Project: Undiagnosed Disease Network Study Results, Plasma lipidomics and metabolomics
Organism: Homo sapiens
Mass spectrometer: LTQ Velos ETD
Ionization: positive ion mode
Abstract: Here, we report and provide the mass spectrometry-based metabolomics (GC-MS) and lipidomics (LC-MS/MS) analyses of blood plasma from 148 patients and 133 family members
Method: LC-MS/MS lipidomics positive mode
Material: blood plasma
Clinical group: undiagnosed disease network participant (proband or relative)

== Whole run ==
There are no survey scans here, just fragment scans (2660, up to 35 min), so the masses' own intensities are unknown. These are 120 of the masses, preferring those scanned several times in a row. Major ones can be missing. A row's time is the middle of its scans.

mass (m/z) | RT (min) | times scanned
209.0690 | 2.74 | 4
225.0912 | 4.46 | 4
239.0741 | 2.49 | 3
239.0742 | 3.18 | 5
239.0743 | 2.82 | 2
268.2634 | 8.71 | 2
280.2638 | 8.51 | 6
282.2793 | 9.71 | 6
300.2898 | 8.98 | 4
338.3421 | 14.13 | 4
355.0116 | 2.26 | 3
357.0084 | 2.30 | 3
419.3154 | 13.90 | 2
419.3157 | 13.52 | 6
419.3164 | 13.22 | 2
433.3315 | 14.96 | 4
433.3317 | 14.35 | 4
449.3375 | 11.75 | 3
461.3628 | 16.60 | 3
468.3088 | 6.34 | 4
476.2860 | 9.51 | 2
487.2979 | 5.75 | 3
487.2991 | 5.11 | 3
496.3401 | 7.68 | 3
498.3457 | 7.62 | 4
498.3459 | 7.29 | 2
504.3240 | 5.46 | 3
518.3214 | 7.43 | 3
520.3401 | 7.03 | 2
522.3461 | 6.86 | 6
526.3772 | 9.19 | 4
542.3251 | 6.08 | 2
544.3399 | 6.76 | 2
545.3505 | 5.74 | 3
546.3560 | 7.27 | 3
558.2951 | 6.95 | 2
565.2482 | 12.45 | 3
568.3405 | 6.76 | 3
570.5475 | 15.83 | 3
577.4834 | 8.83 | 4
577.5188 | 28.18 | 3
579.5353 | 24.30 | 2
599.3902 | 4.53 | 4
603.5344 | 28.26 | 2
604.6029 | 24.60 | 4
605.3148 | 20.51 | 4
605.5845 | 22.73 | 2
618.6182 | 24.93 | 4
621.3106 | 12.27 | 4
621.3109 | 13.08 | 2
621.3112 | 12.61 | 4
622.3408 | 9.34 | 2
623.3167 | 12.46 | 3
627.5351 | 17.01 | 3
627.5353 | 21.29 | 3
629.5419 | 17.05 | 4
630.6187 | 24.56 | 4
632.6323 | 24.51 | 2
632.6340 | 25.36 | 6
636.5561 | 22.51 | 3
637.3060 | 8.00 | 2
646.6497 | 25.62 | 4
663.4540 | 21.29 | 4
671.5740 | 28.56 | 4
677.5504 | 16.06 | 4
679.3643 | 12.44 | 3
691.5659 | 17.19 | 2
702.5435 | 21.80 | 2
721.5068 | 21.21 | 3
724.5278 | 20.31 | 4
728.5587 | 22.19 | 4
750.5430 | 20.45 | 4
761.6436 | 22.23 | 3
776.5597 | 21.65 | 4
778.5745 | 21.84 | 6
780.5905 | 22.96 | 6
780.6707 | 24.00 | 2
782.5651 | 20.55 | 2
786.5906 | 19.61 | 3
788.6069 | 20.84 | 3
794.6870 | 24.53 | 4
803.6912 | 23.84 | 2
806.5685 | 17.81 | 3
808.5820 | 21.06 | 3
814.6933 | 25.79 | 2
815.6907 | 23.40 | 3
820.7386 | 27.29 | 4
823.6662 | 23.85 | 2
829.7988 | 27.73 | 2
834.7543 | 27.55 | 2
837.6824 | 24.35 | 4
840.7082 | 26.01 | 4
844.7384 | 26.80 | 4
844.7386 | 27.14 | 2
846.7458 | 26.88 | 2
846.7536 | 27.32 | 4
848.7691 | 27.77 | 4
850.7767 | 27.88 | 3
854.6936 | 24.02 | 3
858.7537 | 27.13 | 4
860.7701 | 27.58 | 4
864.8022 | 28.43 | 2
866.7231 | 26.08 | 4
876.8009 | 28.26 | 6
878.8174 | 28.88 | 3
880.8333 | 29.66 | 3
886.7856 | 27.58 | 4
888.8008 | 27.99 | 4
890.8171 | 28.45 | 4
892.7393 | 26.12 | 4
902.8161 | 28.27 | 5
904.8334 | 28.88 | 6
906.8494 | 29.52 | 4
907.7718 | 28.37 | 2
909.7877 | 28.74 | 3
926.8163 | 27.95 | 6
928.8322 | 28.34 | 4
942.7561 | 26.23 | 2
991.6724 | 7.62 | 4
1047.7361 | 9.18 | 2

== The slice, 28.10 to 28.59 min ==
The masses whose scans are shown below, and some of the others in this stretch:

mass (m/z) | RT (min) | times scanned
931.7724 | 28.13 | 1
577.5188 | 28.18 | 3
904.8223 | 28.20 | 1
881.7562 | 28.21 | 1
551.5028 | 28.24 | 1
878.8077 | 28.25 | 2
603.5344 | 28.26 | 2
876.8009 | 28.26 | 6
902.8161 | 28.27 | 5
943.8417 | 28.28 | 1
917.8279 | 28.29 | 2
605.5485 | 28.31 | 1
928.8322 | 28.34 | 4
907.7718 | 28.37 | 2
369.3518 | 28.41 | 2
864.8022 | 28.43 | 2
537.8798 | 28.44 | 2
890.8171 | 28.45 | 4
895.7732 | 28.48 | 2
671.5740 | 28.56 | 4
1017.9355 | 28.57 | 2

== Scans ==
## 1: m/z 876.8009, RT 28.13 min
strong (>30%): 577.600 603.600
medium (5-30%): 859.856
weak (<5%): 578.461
Composition C55H106NO6+; not identified further. A better scan would help confirm this.

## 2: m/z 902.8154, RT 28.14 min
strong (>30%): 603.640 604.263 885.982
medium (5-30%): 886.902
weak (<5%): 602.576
Composition C57H108NO6+; not identified further. A better scan would help confirm this. Much of the strong signal is not assigned to this ion.

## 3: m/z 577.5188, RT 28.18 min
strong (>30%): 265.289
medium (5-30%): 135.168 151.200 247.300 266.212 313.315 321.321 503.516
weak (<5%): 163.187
Tentative composition C37H69O4+.
Assigned peaks: 265.289 = C19H37+

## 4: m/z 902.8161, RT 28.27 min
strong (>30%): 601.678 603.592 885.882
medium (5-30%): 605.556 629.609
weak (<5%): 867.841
Tentative composition C57H108NO6+.

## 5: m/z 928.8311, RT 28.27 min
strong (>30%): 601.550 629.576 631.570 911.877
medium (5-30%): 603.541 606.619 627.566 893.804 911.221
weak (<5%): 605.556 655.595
Tentative composition C59H110NO6+.

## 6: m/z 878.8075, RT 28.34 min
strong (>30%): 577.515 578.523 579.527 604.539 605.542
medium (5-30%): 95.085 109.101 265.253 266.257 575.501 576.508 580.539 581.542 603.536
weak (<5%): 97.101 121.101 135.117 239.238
Composition C55H106NO6+; not identified further. What was isolated is the M+2 isotope of that ion.

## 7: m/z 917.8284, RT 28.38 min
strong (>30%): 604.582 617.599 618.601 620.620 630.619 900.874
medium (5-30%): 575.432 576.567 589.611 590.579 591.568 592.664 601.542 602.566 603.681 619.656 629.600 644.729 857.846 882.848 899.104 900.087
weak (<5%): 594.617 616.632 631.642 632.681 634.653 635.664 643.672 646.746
Tentative composition C57H109N2O6+. Another ion of the same compound would help confirm this.
Assigned peaks: 601.542 = C36H73O6+; 602.566 = C40H74O3+•; 603.681 = C43H87+; 617.599 = C40H77N2O2+; 629.600 = C41H77N2O2+; 630.619 = C42H80NO2+

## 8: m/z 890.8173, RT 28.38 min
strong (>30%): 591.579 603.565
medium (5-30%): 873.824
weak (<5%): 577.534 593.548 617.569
Composition C56H108NO6+; not identified further. A better scan would help confirm this.

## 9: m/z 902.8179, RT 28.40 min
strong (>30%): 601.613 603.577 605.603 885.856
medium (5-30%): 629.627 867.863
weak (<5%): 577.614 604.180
Composition C57H108NO6+; not identified further. A better scan would help confirm this.

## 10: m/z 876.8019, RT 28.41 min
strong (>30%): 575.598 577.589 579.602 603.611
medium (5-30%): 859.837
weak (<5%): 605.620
Tentative composition C55H106NO6+. A better scan would help confirm this.

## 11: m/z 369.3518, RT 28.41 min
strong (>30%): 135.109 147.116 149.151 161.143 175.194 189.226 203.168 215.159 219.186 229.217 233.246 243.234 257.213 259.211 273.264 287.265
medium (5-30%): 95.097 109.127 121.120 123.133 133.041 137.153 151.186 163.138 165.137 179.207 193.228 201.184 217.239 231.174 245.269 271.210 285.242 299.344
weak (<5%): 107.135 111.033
Tentative composition C27H45+. A better scan would help confirm this. Much of the strong signal is not assigned to this ion.

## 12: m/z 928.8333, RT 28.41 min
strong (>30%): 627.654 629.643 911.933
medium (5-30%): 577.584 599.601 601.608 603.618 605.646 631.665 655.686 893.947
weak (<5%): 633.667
Tentative composition C59H110NO6+.

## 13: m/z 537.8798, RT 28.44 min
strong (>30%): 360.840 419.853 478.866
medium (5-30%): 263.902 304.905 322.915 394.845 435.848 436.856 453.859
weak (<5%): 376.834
Reads as inorganic or metal-containing ion.

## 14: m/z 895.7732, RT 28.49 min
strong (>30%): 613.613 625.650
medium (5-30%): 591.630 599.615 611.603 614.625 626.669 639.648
Likely formula C56H104O6 ([M+Na]+, ion C56H104NaO6+). A better scan would help confirm this.
Assigned peaks: 599.615 = C42H79O+; 613.613 = C39H81O4+; 625.650 = C41H85O3+

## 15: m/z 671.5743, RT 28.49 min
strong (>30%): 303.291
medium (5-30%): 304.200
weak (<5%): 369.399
Composition C45H76NaO2+; not identified further. A better scan would help confirm this.

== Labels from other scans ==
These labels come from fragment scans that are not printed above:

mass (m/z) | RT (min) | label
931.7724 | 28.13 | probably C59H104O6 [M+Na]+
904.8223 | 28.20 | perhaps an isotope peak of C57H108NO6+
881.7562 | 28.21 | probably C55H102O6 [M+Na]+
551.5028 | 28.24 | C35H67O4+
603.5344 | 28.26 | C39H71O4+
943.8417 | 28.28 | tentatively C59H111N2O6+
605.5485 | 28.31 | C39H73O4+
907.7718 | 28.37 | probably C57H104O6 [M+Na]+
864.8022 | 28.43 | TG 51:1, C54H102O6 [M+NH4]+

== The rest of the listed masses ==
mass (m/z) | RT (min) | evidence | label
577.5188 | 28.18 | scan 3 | tentatively C37H69O4+
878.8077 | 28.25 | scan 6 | perhaps an isotope peak of C55H106NO6+
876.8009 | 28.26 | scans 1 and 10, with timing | probably [M+NH4]+ of the molecule that gives 881.7562 (C55H102O6)
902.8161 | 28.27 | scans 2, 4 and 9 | probably C57H108NO6+ (the spectrum may be mixed)
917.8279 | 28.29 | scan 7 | tentatively C57H109N2O6+
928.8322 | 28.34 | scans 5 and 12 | tentatively C59H110NO6+
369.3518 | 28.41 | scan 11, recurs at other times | tentatively C27H45+ (the spectrum may be mixed) (perhaps background, or a peak's tail)
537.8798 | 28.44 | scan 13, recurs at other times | probably an inorganic or metal-containing ion (perhaps background, or a peak's tail)
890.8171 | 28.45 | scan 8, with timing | probably [M+NH4]+ of the molecule that gives 895.7732 (C56H104O6)
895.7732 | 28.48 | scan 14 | probably C56H104O6 [M+Na]+
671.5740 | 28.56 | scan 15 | probably C45H76NaO2+
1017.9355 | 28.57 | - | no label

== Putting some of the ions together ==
- At 28.21 min, 2 masses probably come from one molecule, C55H102O6: 881.7562 [M+Na]+ and 876.8009 [M+NH4]+.
- At 28.48 min, 2 masses probably come from one molecule, C56H104O6: 895.7732 [M+Na]+ and 890.8171 [M+NH4]+.